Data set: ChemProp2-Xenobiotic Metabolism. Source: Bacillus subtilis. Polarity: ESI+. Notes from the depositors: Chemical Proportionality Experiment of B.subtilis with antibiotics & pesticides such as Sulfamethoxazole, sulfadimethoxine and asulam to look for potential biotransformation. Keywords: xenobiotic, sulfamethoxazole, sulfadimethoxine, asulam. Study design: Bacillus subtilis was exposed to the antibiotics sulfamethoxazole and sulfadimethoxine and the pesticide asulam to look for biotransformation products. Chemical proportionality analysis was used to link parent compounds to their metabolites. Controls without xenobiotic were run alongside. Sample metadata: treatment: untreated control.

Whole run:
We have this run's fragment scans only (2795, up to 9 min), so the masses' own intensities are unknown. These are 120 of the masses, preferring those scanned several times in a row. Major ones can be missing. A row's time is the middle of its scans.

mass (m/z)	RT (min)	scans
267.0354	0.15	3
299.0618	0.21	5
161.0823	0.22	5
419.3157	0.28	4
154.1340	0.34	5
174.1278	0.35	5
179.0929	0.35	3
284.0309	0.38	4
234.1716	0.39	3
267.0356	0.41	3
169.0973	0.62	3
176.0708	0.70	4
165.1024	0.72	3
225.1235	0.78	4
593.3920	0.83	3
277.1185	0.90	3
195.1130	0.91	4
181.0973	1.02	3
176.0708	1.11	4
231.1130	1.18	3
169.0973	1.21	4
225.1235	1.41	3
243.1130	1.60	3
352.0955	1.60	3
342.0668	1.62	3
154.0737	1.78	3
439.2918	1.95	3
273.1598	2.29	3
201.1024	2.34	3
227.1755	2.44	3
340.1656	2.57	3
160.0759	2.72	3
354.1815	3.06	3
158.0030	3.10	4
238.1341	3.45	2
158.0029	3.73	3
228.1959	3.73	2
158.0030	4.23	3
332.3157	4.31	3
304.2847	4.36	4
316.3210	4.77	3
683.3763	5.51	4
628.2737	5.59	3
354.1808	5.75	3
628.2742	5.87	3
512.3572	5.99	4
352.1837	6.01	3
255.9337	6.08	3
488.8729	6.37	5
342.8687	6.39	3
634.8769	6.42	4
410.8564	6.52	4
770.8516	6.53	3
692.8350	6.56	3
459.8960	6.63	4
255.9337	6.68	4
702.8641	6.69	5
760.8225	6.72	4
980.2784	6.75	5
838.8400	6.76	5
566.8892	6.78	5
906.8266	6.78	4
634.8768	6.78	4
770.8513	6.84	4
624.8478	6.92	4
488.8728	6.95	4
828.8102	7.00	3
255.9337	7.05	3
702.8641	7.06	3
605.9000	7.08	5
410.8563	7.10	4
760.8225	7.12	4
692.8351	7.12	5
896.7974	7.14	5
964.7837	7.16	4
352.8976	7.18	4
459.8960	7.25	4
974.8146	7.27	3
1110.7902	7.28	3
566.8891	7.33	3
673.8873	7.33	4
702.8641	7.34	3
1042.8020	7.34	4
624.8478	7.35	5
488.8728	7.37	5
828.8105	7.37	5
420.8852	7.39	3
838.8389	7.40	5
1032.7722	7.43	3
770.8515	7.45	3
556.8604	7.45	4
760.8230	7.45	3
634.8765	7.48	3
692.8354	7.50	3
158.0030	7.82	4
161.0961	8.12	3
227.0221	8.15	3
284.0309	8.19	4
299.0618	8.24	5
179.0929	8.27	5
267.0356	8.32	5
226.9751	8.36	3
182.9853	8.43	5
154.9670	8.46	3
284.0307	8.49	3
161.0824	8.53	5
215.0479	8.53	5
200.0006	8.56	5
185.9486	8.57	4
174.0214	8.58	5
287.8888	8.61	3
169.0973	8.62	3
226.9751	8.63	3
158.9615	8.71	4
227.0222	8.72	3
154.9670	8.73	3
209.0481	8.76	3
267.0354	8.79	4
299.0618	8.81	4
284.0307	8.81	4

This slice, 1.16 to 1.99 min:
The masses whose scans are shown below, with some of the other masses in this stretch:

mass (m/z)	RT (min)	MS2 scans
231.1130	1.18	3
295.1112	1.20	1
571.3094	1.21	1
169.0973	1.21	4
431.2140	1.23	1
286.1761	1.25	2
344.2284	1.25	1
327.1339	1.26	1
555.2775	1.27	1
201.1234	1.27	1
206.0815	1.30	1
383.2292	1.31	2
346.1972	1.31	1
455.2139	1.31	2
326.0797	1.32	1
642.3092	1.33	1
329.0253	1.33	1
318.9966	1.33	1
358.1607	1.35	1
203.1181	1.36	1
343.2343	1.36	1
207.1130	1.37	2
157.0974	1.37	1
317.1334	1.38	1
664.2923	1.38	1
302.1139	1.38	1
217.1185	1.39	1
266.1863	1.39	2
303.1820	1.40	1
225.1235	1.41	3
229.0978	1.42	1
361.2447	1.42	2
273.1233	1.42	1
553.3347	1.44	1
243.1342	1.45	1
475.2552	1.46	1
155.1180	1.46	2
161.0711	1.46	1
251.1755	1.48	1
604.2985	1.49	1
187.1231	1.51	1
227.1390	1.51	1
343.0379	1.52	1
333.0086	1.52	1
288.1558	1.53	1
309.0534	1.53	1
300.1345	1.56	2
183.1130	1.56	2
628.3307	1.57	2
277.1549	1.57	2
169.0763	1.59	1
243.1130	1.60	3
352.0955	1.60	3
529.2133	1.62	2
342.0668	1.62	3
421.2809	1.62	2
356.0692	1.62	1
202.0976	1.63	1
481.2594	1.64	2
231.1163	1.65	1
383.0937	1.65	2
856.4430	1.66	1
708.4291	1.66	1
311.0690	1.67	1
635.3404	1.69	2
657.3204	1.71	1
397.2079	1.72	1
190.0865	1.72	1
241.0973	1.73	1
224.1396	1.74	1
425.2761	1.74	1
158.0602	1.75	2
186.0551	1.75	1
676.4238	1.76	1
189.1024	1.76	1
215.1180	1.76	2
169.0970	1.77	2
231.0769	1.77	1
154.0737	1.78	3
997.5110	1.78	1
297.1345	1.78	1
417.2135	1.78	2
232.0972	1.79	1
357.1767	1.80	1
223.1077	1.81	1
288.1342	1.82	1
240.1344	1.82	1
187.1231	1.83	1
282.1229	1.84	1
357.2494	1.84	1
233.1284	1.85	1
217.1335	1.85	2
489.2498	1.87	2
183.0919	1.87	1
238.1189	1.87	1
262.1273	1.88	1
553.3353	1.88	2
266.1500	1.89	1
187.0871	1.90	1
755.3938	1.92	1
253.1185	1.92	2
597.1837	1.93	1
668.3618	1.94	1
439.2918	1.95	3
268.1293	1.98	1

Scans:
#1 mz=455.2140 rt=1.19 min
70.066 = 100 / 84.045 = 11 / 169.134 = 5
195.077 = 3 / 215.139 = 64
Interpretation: Composition C20H31N4O8+; not identified further. Estimated probability 0.96.
Annotated peaks: 70.066 = C4H8N+ | 84.045 = C4H6NO+ | 169.134 = C9H17N2O+ | 215.139 = C10H19N2O3+

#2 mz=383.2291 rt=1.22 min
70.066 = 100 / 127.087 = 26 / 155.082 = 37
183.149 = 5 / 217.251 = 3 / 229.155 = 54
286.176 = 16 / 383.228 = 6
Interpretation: Ion C18H31N4O5+, likely [M+H]+ of C18H30N4O5; structure open. Estimated probability 0.97. Class: Polypeptides.
Chance of each structure for C18H30N4O5 [M+H]+: CC(C)CC(NC(=O)C1CCCN1C(=O)C1CCCN1C(=O)CN)C(=O)O (in silico), p=10% | CCC(C)C(NC(=O)C1CCCN1C(=O)C1CCCN1C(=O)CN)C(=O)O (in silico), p=6% | none of these, p=84%
Annotated peaks: 70.066 = C4H8N+ | 127.087 = C6H11N2O+ | 155.082 = C7H11N2O2+ | 183.149 = C10H19N2O+ | 229.155 = C11H21N2O3+ | 286.176 = C13H24N3O4+ (C5H7NO lost) | 383.228 = precursor

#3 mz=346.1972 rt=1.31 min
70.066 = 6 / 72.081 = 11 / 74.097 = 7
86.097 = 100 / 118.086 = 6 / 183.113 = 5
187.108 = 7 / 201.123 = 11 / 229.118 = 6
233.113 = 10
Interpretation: Ion C15H28N3O6+, likely [M+H]+ of C15H27N3O6; structure open. Estimated probability 0.98. Class: Polypeptides.
Chance of each structure for C15H27N3O6 [M+H]+: Ile-Asp-Val, CCC(C)C(N)C(=O)NC(CC(=O)O)C(=O)NC(C(=O)O)C(C)C, p=48% | Leu-Asp-Val, CC(C)CC(N)C(=O)NC(CC(=O)O)C(=O)NC(C(=O)O)C(C)C, p=17% | none of these, p=35%
Annotated peaks: 70.066 = C4H8N+ | 72.081 = C4H10N+ | 74.097 = C4H12N+ | 86.097 = C5H12N+ | 118.086 = C5H12NO2+ | 183.113 = C9H15N2O2+ | 187.108 = C8H15N2O3+ | 201.123 = C9H17N2O3+ | 229.118 = C10H17N2O4+ | 233.113 = C9H17N2O5+

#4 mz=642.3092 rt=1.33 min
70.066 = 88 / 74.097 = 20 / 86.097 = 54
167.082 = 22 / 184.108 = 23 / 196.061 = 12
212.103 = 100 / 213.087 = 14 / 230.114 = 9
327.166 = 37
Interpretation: Composition C27H44N7O11+; not identified further. Estimated probability 0.99. Class: Polypeptides.
Annotated peaks: 70.066 = C4H8N+ | 74.097 = C4H12N+ | 86.097 = C5H12N+ | 167.082 = C8H11N2O2+ | 184.108 = C8H14N3O2+ | 196.061 = C9H10NO4+ | 212.103 = C9H14N3O3+ | 213.087 = C9H13N2O4+ | 230.114 = C9H16N3O4+

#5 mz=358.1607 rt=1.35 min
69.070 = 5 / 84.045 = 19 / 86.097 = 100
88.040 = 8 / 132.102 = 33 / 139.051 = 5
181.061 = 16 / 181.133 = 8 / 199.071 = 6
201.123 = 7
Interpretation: Ion C15H24N3O7+, likely [M+H]+ of C15H23N3O7; structure open. Estimated probability 0.91.
Chance of each structure for C15H23N3O7 [M+H]+: CCC(C)C(NC(=O)C(CC(=O)O)NC(=O)C1CCC(=O)N1)C(=O)O (in silico), p=14% | none of these, p=86%
Annotated peaks: 69.070 = C5H9+ | 84.045 = C4H6NO+ | 86.097 = C5H12N+ | 88.040 = C3H6NO2+ | 132.102 = C6H14NO2+ | 139.051 = C6H7N2O2+ | 181.061 = C8H9N2O3+ | 181.133 = C10H17N2O+ | 199.071 = C8H11N2O4+ | 201.123 = C9H17N2O3+

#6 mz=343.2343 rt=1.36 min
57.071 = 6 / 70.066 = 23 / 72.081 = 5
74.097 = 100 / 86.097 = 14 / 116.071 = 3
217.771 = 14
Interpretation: Best ion formula, uncertain: C16H31N4O4+. The call may need more than this one scan. Estimated probability 0.66.
Annotated peaks: 57.071 = C4H9+ | 70.066 = C4H8N+ | 72.081 = C4H10N+ | 74.097 = C4H12N+ | 86.097 = C5H12N+

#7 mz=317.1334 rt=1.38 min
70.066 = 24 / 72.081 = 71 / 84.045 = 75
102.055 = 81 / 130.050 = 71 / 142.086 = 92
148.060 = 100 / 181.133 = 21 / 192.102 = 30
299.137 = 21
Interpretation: Ion C13H21N2O7+, likely [M+H]+ of C13H20N2O7; structure open. Estimated probability 0.95. Class: Carboxylic acids and derivatives.
Chance of each structure for C13H20N2O7 [M+H]+: CC(=O)C(=O)NC(C(=O)NC(CCC(=O)O)C(=O)O)C(C)C (in silico), p=12% | none of these, p=88%
Annotated peaks: 70.066 = C4H8N+ | 72.081 = C4H10N+ | 84.045 = C4H6NO+ | 102.055 = C4H8NO2+ | 130.050 = C5H8NO3+ | 142.086 = C7H12NO2+ | 148.060 = C5H10NO4+ | 181.133 = C10H17N2O+ | 192.102 = C11H14NO2+

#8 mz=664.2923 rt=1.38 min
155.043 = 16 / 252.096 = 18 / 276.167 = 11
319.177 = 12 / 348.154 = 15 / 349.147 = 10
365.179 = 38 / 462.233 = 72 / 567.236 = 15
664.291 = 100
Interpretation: Ion C27H43N7NaO11+, likely [M+Na]+ of C27H43N7O11; structure open. Estimated probability 0.92. Class: Polypeptides. Another ion of the same compound would help confirm this.
Annotated peaks: 155.043 = C4H8N2NaO3+ | 252.096 = C9H15N3NaO4+ | 276.167 = C10H22N5O4+ | 319.177 = C16H23N4O3+ | 348.154 = C15H23N3NaO5+ | 664.291 = precursor

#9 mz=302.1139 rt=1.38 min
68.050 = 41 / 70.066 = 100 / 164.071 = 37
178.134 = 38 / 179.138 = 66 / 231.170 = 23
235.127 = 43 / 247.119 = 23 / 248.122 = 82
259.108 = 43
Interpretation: Mass differences fit HNCO to 259.108. Small ions: 70.066 C4H8N+.

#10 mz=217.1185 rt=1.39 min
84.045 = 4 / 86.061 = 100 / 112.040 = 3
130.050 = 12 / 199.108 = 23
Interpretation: Ion C9H17N2O4+, likely [M+H]+ of C9H16N2O4; structure open. Estimated probability 0.88. Class: Carboxylic acids and derivatives.
Annotated peaks: 86.061 = C4H8NO+ | 130.050 = C5H8NO3+ (C4H9NO lost) | 199.108 = C9H15N2O3+ (H2O lost)

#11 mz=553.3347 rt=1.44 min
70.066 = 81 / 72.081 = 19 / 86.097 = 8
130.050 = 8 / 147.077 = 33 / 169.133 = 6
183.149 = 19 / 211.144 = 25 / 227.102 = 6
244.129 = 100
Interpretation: Tentatively CC(C)CC(N)C(=O)N1CCCC1C(=O)NC(C(=O)N1CCCC1C(=O)NC(CCC(N)=O)C(=O)O)C(C)C or a related isomer (C26H44N6O7, [M+H]+). Estimated probability 0.55.
Annotated peaks: 70.066 = C4H8N+ | 72.081 = C4H10N+ | 86.097 = C5H12N+ | 130.050 = C5H8NO3+ | 147.077 = C5H11N2O3+ | 169.133 = C9H17N2O+ | 183.149 = C10H19N2O+ | 211.144 = C11H19N2O2+ | 244.129 = C10H18N3O4+

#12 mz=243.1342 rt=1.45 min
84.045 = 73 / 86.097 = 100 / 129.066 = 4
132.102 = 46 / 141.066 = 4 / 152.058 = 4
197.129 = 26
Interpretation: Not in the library, but it fragments like Pyroglutamylvaline (CC(C)C(NC(=O)C1CCC(=O)N1)C(=O)O) offset by +14.0157 = +CH2. Formula C11H18N2O4, [M+H]+. Likely change: one more CH2 (methylated form or homolog). Treat the relationship as a lead only.
Annotated peaks: 84.045 = C4H6NO+ | 86.097 = C5H12N+ | 129.066 = C5H9N2O2+ | 132.102 = C6H14NO2+ | 197.129 = C10H17N2O2+ (CH2O2 lost)

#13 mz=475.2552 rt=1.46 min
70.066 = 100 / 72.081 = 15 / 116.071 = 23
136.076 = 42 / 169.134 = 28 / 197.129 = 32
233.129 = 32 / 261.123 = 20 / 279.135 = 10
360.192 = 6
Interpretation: Ion C24H35N4O6+, likely [M+H]+ of C24H34N4O6; structure open. Estimated probability 1.00. Class: Polypeptides.
Chance of each structure for C24H34N4O6 [M+H]+: CC(C)C(N)C(=O)N1CCCC1C(=O)NC(Cc1ccc(O)cc1)C(=O)N1CCCC1C(=O)O (in silico), p=22% | none of these, p=78%
Annotated peaks: 70.066 = C4H8N+ | 72.081 = C4H10N+ | 116.071 = C5H10NO2+ | 136.076 = C8H10NO+ | 169.134 = C9H17N2O+ | 197.129 = C10H17N2O2+ | 233.129 = C13H17N2O2+ | 261.123 = C14H17N2O3+ | 279.135 = C14H19N2O4+ | 360.192 = C19H26N3O4+

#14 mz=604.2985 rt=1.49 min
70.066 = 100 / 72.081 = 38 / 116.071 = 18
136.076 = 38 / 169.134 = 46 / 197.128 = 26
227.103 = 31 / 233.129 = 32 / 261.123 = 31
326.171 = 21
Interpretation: Likely beta-casochemotide-1, CC(C)C(NC(=O)C1CCCN1C(=O)C(N)Cc1ccc(O)cc1)C(=O)NC(CCC(=O)O)C(=O)N1CCCC1C(=O)O or a close isomer (C29H41N5O9, [M+H]+). Estimated probability 0.77. Class: Polypeptides.
Annotated peaks: 70.066 = C4H8N+ | 72.081 = C4H10N+ | 116.071 = C5H10NO2+ | 136.076 = C8H10NO+ | 169.134 = C9H17N2O+ | 197.128 = C10H17N2O2+ | 227.103 = C10H15N2O4+ | 233.129 = C13H17N2O2+ | 261.123 = C14H17N2O3+ | 326.171 = C15H24N3O5+

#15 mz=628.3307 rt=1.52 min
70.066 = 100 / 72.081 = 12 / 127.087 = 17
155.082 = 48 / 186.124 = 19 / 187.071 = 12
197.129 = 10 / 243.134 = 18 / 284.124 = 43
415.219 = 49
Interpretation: Ion C27H46N7O10+, likely [M+H]+ of C27H45N7O10; structure open. Estimated probability 0.93. Class: Carboxylic acids and derivatives.
Annotated peaks: 70.066 = C4H8N+ | 72.081 = C4H10N+ | 127.087 = C6H11N2O+ | 155.082 = C7H11N2O2+ | 186.124 = C8H16N3O2+ | 187.071 = C7H11N2O4+ | 197.129 = C10H17N2O2+ | 243.134 = C11H19N2O4+ | 284.124 = C12H18N3O5+ | 415.219 = C18H31N4O7+

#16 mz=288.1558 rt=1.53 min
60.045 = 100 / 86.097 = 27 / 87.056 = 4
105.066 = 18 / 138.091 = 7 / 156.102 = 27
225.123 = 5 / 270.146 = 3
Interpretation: Composition C12H22N3O5+; not identified further. Another ion of the same compound would help confirm this. Estimated probability 0.90.
Annotated peaks: 60.045 = C2H6NO+ | 86.097 = C5H12N+ | 87.056 = C3H7N2O+ | 105.066 = C3H9N2O2+ | 138.091 = C8H12NO+ | 156.102 = C8H14NO2+ | 225.123 = C11H17N2O3+ (CH5NO2 lost)

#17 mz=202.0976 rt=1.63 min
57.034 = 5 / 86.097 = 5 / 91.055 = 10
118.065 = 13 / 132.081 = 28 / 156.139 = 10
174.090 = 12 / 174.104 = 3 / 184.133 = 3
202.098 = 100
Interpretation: Composition C11H12N3O+; not identified further. Estimated probability 1.00.
Annotated peaks: 57.034 = C3H5O+ | 91.055 = C7H7+ | 118.065 = C8H8N+ (C3H4N2O lost) | 132.081 = C9H10N+ (C2H2N2O lost) | 202.098 = precursor

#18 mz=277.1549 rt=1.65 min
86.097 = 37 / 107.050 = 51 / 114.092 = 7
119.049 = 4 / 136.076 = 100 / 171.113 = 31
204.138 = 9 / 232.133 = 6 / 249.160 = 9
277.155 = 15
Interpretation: [M+H]+, C15H20N2O3, C1(=O)NC(Cc2ccc(O)cc2)C(=O)NC1CC(C)C, Cyclo(Tyr-Leu) [level 2] Isomers are not excluded. Belongs to Organic acids and derivatives / Carboxylic acids and derivatives.
Annotated peaks: 86.097 = C5H12N+ | 107.050 = C7H7O+ | 114.092 = C6H12NO+ | 119.049 = C8H7O+ | 136.076 = C8H10NO+ | 171.113 = C8H15N2O2+ | 204.138 = C13H18NO+ (C2H3NO2 lost) | 232.133 = C14H18NO2+ (CH3NO lost) | 249.160 = C14H21N2O2+ (CO lost) | 277.155 = precursor

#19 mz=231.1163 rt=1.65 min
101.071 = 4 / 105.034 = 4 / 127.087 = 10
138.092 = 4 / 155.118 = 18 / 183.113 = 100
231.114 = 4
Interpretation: Composition C10H19N2O2S+; not identified further. Estimated probability 1.00. Class: Carboximidic acids and derivatives.
Annotated peaks: 105.034 = C7H5O+ | 127.087 = C6H11N2O+ | 155.118 = C8H15N2O+ (C2H4OS lost) | 183.113 = C9H15N2O2+ (CH4S lost)

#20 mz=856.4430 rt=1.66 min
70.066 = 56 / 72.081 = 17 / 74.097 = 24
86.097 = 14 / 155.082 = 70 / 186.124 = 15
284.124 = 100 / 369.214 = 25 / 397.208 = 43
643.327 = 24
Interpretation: Ion C37H62N9O14+, likely [M+H]+ of C37H61N9O14; structure open. Estimated probability 0.96. Class: Carboxylic acids and derivatives.
Annotated peaks: 70.066 = C4H8N+ | 72.081 = C4H10N+ | 74.097 = C4H12N+ | 86.097 = C5H12N+ | 155.082 = C7H11N2O2+ | 186.124 = C8H16N3O2+ | 284.124 = C12H18N3O5+ | 369.214 = C17H29N4O5+ | 643.327 = C23H47N8O13+

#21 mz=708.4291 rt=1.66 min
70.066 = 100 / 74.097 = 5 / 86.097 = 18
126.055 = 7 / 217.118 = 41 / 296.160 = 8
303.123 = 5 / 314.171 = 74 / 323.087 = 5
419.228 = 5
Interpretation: Small ions: 126.055 C6H8NO2+, 86.097 C5H12N+.

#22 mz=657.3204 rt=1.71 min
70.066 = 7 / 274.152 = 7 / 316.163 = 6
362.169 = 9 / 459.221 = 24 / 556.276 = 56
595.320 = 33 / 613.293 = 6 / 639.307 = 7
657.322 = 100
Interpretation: Ion C30H46N6NaO9+, likely [M+Na]+ of C30H46N6O9; structure open. Estimated probability 0.97. Class: Polypeptides.
Chance of each structure for C30H46N6O9 [M+Na]+: CC(C)CC(NC(=O)C1CCCN1C(=O)C1CCC(=O)N1)C(=O)N1CCCC1C(=O)N1CCCC1C(=O)NC(C(=O)O)C(C)O (in silico), p=13% | CCC(C)C(NC(=O)C1CCCN1C(=O)C1CCC(=O)N1)C(=O)N1CCCC1C(=O)N1CCCC1C(=O)NC(C(=O)O)C(C)O (in silico), p=7% | none of these, p=80%
Annotated peaks: 70.066 = C4H8N+ | 274.152 = C10H20N5O4+ | 316.163 = C15H23N3NaO3+ | 362.169 = C16H25N3NaO5+ | 556.276 = C26H39N5NaO7+ | 657.322 = precursor

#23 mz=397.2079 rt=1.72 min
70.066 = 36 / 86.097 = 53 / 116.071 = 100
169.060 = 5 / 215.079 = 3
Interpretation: Ion C18H29N4O6+, likely [M+H]+ of C18H28N4O6; structure open. Estimated probability 0.87. Class: Polypeptides.
Chance of each structure for C18H28N4O6 [M+H]+: CC(C)CC(NC(=O)CNC(=O)C1CCC(=O)N1)C(=O)N1CCCC1C(=O)O (in silico), p=14% | CCC(C)C(NC(=O)CNC(=O)C1CCC(=O)N1)C(=O)N1CCCC1C(=O)O (in silico), p=6% | none of these, p=80%
Annotated peaks: 70.066 = C4H8N+ | 86.097 = C5H12N+ | 116.071 = C5H10NO2+ | 169.060 = C7H9N2O3+

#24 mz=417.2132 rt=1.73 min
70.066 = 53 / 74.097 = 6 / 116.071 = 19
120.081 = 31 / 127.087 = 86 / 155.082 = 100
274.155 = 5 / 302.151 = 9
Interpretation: Ion C21H29N4O5+, likely [M+H]+ of C21H28N4O5; structure open. Estimated probability 1.00. Class: Polypeptides.
Chance of each structure for C21H28N4O5 [M+H]+: NCC(=O)N1CCCC1C(=O)NC(Cc1ccccc1)C(=O)N1CCCC1C(=O)O (in silico), p=21% | none of these, p=79%
Annotated peaks: 70.066 = C4H8N+ | 74.097 = C4H12N+ | 116.071 = C5H10NO2+ | 120.081 = C8H10N+ | 127.087 = C6H11N2O+ | 155.082 = C7H11N2O2+ | 274.155 = C15H20N3O2+

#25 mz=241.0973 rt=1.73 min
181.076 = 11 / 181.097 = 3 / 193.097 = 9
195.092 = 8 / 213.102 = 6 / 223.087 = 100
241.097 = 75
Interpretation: Composition C14H13N2O2+; not identified further. Estimated probability 1.00.
Annotated peaks: 181.076 = C12H9N2+ (C2H4O2 lost) | 195.092 = C13H11N2+ (CH2O2 lost) | 213.102 = C13H13N2O+ (CO lost) | 223.087 = C14H11N2O+ (H2O lost) | 241.097 = precursor

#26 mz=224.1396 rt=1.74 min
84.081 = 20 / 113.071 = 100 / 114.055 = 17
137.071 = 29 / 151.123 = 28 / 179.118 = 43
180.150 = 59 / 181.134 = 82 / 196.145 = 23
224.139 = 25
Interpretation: Composition C11H18N3O2+; not identified further. Estimated probability 0.93.
Annotated peaks: 84.081 = C5H10N+ | 113.071 = C5H9N2O+ | 114.055 = C5H8NO2+ | 137.071 = C7H9N2O+ (C4H9NO lost) | 151.123 = C9H15N2+ (C2H3NO2 lost) | 179.118 = C10H15N2O+ (CH3NO lost) | 180.150 = C10H18N3+ (CO2 lost) | 181.134 = C10H17N2O+ (HNCO lost) | 196.145 = C10H18N3O+ (CO lost) | 224.139 = precursor

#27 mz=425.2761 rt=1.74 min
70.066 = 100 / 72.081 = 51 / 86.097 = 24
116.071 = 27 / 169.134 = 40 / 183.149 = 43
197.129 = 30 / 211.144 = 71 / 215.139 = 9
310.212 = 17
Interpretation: Ion C21H37N4O5+, likely [M+H]+ of C21H36N4O5; structure open. Estimated probability 1.00.
Chance of each structure for C21H36N4O5 [M+H]+: CC(C)CC(N)C(=O)N1CCCC1C(=O)NC(C(=O)N1CCCC1C(=O)O)C(C)C (in silico), p=11% | CCC(C)C(N)C(=O)N1CCCC1C(=O)NC(C(=O)N1CCCC1C(=O)O)C(C)C (in silico), p=3% | none of these, p=86%
Annotated peaks: 70.066 = C4H8N+ | 72.081 = C4H10N+ | 86.097 = C5H12N+ | 116.071 = C5H10NO2+ | 169.134 = C9H17N2O+ | 183.149 = C10H19N2O+ | 197.129 = C10H17N2O2+ | 211.144 = C11H19N2O2+ | 215.139 = C10H19N2O3+ | 310.212 = C16H28N3O3+

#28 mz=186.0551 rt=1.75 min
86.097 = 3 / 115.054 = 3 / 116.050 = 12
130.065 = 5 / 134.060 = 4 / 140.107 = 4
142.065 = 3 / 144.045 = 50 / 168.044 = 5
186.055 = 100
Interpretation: Composition C11H8NO2+; not identified further. Estimated probability 1.00.
Annotated peaks: 115.054 = C9H7+ (C2HNO2 lost) | 116.050 = C8H6N+ (C3H2O2 lost) | 130.065 = C9H8N+ (C2O2 lost) | 142.065 = C10H8N+ (CO2 lost) | 144.045 = C9H6NO+ (C2H2O lost) | 168.044 = C11H6NO+ (H2O lost) | 186.055 = precursor

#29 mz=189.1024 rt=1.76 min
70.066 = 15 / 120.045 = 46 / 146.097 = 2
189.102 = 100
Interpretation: Ion C11H13N2O+, likely [M+H]+ of C11H12N2O; structure open. Estimated probability 0.93.
Chance of each structure for C11H12N2O [M+H]+: 1,2,3,9-tetrahydropyrrolo[2,1-b]quinazolin-9-ol, OC1c2ccccc2N=C2CCCN21, p=49% | 2-propan-2-yl-3H-quinazolin-4-one, CC(C)c1nc2ccccc2c(=O)[nH]1, p=6% | none of these, p=45%
Annotated peaks: 70.066 = C4H8N+ | 120.045 = C7H6NO+ (C4H7N lost) | 146.097 = C10H12N+ (HNCO lost) | 189.102 = precursor

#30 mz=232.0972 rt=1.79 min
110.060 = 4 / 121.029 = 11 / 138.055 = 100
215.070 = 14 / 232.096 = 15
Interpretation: Composition C13H14NO3+; not identified further. Estimated probability 0.99.
Annotated peaks: 110.060 = C6H8NO+ | 121.029 = C7H5O2+ | 138.055 = C7H8NO2+ (C6H6O lost) | 215.070 = C13H11O3+ (NH3 lost) | 232.096 = precursor

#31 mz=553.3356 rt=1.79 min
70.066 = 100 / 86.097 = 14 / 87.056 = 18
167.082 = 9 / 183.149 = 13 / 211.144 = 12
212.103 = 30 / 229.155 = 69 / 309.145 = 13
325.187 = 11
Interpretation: Ion C26H45N6O7+, likely [M+H]+ of C26H44N6O7; structure open. Estimated probability 1.00.
Annotated peaks: 70.066 = C4H8N+ | 86.097 = C5H12N+ | 87.056 = C3H7N2O+ | 167.082 = C8H11N2O2+ | 183.149 = C10H19N2O+ | 211.144 = C11H19N2O2+ | 212.103 = C9H14N3O3+ | 229.155 = C11H21N2O3+ | 309.145 = C15H21N2O5+ | 325.187 = C15H25N4O4+

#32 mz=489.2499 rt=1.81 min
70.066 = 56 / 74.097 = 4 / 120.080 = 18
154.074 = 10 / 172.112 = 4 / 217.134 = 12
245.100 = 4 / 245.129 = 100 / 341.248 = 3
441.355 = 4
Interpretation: Composition C28H33N4O4+; not identified further. Estimated probability 1.00. Class: Carboxylic acids and derivatives.
Annotated peaks: 70.066 = C4H8N+ | 120.080 = C8H10N+ | 154.074 = C7H10N2O2+• | 217.134 = C13H17N2O+ | 245.129 = C14H17N2O2+

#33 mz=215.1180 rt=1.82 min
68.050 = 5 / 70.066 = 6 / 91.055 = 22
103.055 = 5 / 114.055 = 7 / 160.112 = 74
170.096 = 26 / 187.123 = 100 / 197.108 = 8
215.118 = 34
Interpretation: Composition C13H15N2O+; not identified further. Estimated probability 0.97.
Annotated peaks: 68.050 = C4H6N+ | 70.066 = C4H8N+ | 91.055 = C7H7+ | 103.055 = C8H7+ | 160.112 = C11H14N+ (C2HNO lost) | 170.096 = C12H12N+ (CH3NO lost) | 187.123 = C12H15N2+ (CO lost) | 197.108 = C13H13N2+ (H2O lost) | 215.118 = precursor

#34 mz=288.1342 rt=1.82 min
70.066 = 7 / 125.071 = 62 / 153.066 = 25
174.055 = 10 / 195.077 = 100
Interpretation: Composition C15H18N3O3+; not identified further. Estimated probability 1.00.
Annotated peaks: 70.066 = C4H8N+ | 125.071 = C6H9N2O+ | 153.066 = C7H9N2O2+ | 174.055 = C10H8NO2+ | 195.077 = C9H11N2O3+ (C6H7N lost)

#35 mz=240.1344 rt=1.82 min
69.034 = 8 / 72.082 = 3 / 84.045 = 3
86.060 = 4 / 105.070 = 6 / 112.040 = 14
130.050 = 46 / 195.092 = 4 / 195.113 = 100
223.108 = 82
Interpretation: Best ion formula, uncertain: C11H18N3O3+. Estimated probability 0.68.
Annotated peaks: 69.034 = C4H5O+ | 105.070 = C8H9+ | 112.040 = C5H6NO2+ | 130.050 = C5H8NO3+ | 195.113 = C10H15N2O2+ (CH3NO lost) | 223.108 = C11H15N2O3+ (NH3 lost)

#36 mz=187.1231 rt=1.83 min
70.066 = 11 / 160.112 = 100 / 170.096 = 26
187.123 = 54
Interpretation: Composition C12H15N2+; not identified further. Estimated probability 1.00.
Annotated peaks: 70.066 = C4H8N+ | 160.112 = C11H14N+ (HCN lost) | 170.096 = C12H12N+ (NH3 lost) | 187.123 = precursor

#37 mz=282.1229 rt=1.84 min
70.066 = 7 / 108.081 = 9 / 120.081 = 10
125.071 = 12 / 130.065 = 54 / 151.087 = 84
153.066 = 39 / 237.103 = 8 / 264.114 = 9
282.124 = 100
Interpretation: Ion C16H16N3O2+, likely [M+H]+ of C16H15N3O2; structure open. Estimated probability 0.91.
Chance of each structure for C16H15N3O2 [M+H]+: O=C1NC(=Cc2c[nH]c3ccccc23)C(=O)N2CCCC12, p=43% | none of these, p=57%
Annotated peaks: 70.066 = C4H8N+ | 108.081 = C7H10N+ | 120.081 = C8H10N+ | 125.071 = C6H9N2O+ | 130.065 = C9H8N+ | 151.087 = C8H11N2O+ | 153.066 = C7H9N2O2+ | 237.103 = C15H13N2O+ (CH3NO lost) | 264.114 = C16H14N3O+ (H2O lost) | 282.124 = precursor

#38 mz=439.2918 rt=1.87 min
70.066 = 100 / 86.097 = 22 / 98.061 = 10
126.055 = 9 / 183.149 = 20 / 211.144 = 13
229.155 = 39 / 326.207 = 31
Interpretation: Ion C22H39N4O5+, likely [M+H]+ of C22H38N4O5; structure open. Estimated probability 1.00. Class: Polypeptides.
Chance of each structure for C22H38N4O5 [M+H]+: CC(C)CC(N)C(=O)N1CCCC1C(=O)N1CCCC1C(=O)NC(CC(C)C)C(=O)O, p=4% | CCC(C)C(NC(=O)C1CCCN1C(=O)C1CCCN1C(=O)C(N)CC(C)C)C(=O)O (in silico), p=4% | CCC(C)C(N)C(=O)N1CCCC1C(=O)N1CCCC1C(=O)NC(C(=O)O)C(C)CC (in silico), p=3% | CCC(C)C(N)C(=O)N1CCCC1C(=O)N1CCCC1C(=O)NC(CC(C)C)C(=O)O (in silico), p=3% | none of these, p=86%
Annotated peaks: 70.066 = C4H8N+ | 86.097 = C5H12N+ | 98.061 = C5H8NO+ | 126.055 = C6H8NO2+ | 183.149 = C10H19N2O+ | 211.144 = C11H19N2O2+ | 229.155 = C11H21N2O3+ | 326.207 = C16H28N3O4+

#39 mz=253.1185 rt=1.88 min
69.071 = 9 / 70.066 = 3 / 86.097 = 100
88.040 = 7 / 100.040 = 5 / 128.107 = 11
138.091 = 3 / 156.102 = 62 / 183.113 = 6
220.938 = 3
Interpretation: Composition C12H17N2O4+; not identified further. Estimated probability 0.98. Class: Carboxylic acids and derivatives.
Annotated peaks: 69.071 = C5H9+ | 86.097 = C5H12N+ | 88.040 = C3H6NO2+ | 100.040 = C4H6NO2+ | 128.107 = C7H14NO+ | 156.102 = C8H14NO2+ (C4H3NO2 lost) | 183.113 = C9H15N2O2+ (C3H2O2 lost)

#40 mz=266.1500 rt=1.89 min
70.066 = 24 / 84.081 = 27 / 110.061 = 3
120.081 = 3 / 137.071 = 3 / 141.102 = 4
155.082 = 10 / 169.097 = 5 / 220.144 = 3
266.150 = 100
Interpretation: Composition C13H20N3O3+; not identified further. Estimated probability 0.98.
Annotated peaks: 70.066 = C4H8N+ | 84.081 = C5H10N+ | 110.061 = C6H8NO+ | 120.081 = C8H10N+ | 137.071 = C7H9N2O+ | 141.102 = C7H13N2O+ | 155.082 = C7H11N2O2+ | 169.097 = C8H13N2O2+ (C5H7NO lost) | 220.144 = C12H18N3O+ (CH2O2 lost) | 266.150 = precursor

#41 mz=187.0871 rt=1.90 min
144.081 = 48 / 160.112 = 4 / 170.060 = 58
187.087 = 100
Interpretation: Ion C11H11N2O+, likely [M+H]+ of C11H10N2O; structure open. Estimated probability 0.92.
Chance of each structure for C11H10N2O [M+H]+: 3,9-dihydro-2H-pyrido[3,4-b]indol-1-ol, OC1=c2[nH]c3ccccc3c2=CCN1, p=11% | 1,2,4,9-tetrahydropyrido[3,4-b]indol-3-one, O=C1Cc2c([nH]c3ccccc23)CN1, p=3% | none of these, p=86%
Annotated peaks: 144.081 = C10H10N+ (HNCO lost) | 170.060 = C11H8NO+ (NH3 lost) | 187.087 = precursor

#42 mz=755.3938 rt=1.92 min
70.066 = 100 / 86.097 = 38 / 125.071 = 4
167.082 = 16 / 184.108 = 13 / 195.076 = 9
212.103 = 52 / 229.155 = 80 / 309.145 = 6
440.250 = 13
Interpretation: Ion C33H55N8O12+, likely [M+H]+ of C33H54N8O12; structure open. Estimated probability 0.99. Class: Peptidomimetics.
Chance of each structure for C33H54N8O12 [M+H]+: CCC(C)C(NC(=O)C1CCCN1C(=O)C(CC(N)=O)NC(=O)C1CCCN1C(=O)C(NC(=O)C(CC(=O)O)NC(=O)C(N)CO)C(C)CC)C(=O)O (in silico), p=10% | none of these, p=90%
Annotated peaks: 70.066 = C4H8N+ | 86.097 = C5H12N+ | 167.082 = C8H11N2O2+ | 184.108 = C8H14N3O2+ | 195.076 = C9H11N2O3+ | 212.103 = C9H14N3O3+ | 229.155 = C11H21N2O3+ | 309.145 = C15H21N2O5+

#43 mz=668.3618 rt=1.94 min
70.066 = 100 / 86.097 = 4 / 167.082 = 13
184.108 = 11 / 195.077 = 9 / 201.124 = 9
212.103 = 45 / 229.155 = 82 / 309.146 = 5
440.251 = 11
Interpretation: Ion C30H50N7O10+, likely [M+H]+ of C30H49N7O10; structure open. Estimated probability 1.00.
Annotated peaks: 70.066 = C4H8N+ | 86.097 = C5H12N+ | 167.082 = C8H11N2O2+ | 184.108 = C8H14N3O2+ | 195.077 = C9H11N2O3+ | 201.124 = C9H17N2O3+ | 212.103 = C9H14N3O3+ | 229.155 = C11H21N2O3+

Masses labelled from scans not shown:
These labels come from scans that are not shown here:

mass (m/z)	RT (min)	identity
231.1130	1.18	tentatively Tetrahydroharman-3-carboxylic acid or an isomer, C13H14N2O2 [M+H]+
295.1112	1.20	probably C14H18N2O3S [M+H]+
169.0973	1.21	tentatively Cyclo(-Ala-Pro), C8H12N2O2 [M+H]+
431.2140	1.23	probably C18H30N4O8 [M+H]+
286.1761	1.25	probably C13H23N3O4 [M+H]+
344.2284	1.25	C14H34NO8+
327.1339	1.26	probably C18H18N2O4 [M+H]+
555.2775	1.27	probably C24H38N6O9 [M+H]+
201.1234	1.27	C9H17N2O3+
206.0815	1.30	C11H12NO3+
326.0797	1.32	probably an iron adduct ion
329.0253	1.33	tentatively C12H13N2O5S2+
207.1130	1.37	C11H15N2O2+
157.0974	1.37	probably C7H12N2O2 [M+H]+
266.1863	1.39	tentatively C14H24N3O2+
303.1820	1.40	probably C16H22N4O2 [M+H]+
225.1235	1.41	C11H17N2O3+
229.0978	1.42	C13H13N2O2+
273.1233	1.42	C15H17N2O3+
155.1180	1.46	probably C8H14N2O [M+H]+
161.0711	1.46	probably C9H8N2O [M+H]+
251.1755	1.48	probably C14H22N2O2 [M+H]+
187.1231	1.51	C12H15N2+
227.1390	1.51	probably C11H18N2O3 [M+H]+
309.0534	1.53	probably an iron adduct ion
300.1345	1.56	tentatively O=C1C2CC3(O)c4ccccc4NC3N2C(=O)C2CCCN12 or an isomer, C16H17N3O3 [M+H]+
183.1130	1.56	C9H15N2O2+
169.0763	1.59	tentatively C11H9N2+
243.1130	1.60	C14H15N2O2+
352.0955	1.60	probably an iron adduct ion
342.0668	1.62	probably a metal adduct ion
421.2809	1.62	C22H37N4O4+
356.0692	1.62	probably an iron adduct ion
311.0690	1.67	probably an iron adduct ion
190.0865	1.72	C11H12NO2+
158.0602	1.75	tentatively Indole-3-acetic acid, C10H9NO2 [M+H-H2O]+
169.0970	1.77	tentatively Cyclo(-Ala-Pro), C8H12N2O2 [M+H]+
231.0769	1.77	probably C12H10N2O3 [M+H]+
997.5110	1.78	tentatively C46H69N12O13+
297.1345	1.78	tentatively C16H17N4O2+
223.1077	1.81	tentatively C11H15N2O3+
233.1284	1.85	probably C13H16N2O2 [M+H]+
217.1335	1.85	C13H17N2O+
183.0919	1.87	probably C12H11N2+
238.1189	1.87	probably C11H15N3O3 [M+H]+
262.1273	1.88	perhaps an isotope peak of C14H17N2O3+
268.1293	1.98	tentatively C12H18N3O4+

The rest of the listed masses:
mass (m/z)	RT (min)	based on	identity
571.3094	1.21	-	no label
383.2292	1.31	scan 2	probably C18H30N4O5 [M+H]+
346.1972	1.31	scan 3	probably C15H27N3O6 [M+H]+
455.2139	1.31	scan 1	C20H31N4O8+
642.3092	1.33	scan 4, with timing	probably [M+H]+ of the molecule that gives 664.2923 (C27H43N7O11)
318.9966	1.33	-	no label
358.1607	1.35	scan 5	probably C15H23N3O7 [M+H]+
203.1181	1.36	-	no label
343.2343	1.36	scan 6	tentatively C16H31N4O4+
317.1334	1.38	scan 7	probably C13H20N2O7 [M+H]+
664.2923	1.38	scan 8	probably C27H43N7O11 [M+Na]+
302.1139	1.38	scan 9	no label
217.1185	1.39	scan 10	probably C9H16N2O4 [M+H]+
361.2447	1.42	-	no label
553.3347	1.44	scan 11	tentatively CC(C)CC(N)C(=O)N1CCCC1C(=O)NC(C(=O)N1CCCC1C(=O)NC(CCC(N)=O)C(=O)O)C(C)C or an isomer, C26H44N6O7 [M+H]+
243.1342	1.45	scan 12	probably C11H18N2O4 [M+H]+
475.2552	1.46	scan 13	probably C24H34N4O6 [M+H]+
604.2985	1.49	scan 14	likely beta-casochemotide-1 or an isomer, C29H41N5O9 [M+H]+
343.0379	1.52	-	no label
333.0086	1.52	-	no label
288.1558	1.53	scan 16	probably C12H22N3O5+
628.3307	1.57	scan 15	probably C27H45N7O10 [M+H]+
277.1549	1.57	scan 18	putatively Cyclo(Tyr-Leu) or an isomer, C15H20N2O3 [M+H]+
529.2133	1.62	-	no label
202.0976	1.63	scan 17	C11H12N3O+
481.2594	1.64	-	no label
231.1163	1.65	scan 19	C10H19N2O2S+
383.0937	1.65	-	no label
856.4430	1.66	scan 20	probably C37H61N9O14 [M+H]+
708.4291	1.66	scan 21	no label
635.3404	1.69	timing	probably [M+H]+ of the molecule that gives 657.3204 (C30H46N6O9)
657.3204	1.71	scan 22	probably C30H46N6O9 [M+Na]+
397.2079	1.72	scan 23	probably C18H28N4O6 [M+H]+
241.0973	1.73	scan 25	C14H13N2O2+
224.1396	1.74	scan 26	C11H18N3O2+
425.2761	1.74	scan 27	probably C21H36N4O5 [M+H]+
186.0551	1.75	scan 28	C11H8NO2+
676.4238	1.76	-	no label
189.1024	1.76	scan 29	probably C11H12N2O [M+H]+
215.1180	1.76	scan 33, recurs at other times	C13H15N2O+ (perhaps background, or a peak's tail)
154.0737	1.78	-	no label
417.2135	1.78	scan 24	probably C21H28N4O5 [M+H]+
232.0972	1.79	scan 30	C13H14NO3+
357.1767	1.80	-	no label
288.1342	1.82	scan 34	C15H18N3O3+
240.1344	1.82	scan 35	tentatively C11H18N3O3+
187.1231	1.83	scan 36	C12H15N2+
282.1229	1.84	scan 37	probably C16H15N3O2 [M+H]+
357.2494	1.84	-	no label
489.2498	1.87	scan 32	C28H33N4O4+
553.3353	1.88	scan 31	probably C26H44N6O7 [M+H]+
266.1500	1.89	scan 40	C13H20N3O3+
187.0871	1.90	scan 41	probably C11H10N2O [M+H]+
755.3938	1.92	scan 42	probably C33H54N8O12 [M+H]+
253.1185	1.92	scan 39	C12H17N2O4+
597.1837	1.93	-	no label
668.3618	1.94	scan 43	probably C30H49N7O10 [M+H]+
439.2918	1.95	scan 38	probably C22H38N4O5 [M+H]+

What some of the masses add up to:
- At 1.38 min, 2 masses probably come from one molecule, C27H43N7O11: 664.2923 [M+Na]+ and 642.3092 [M+H]+.
- At 1.71 min, 2 masses probably come from one molecule, C30H46N6O9: 657.3204 [M+Na]+ and 635.3404 [M+H]+.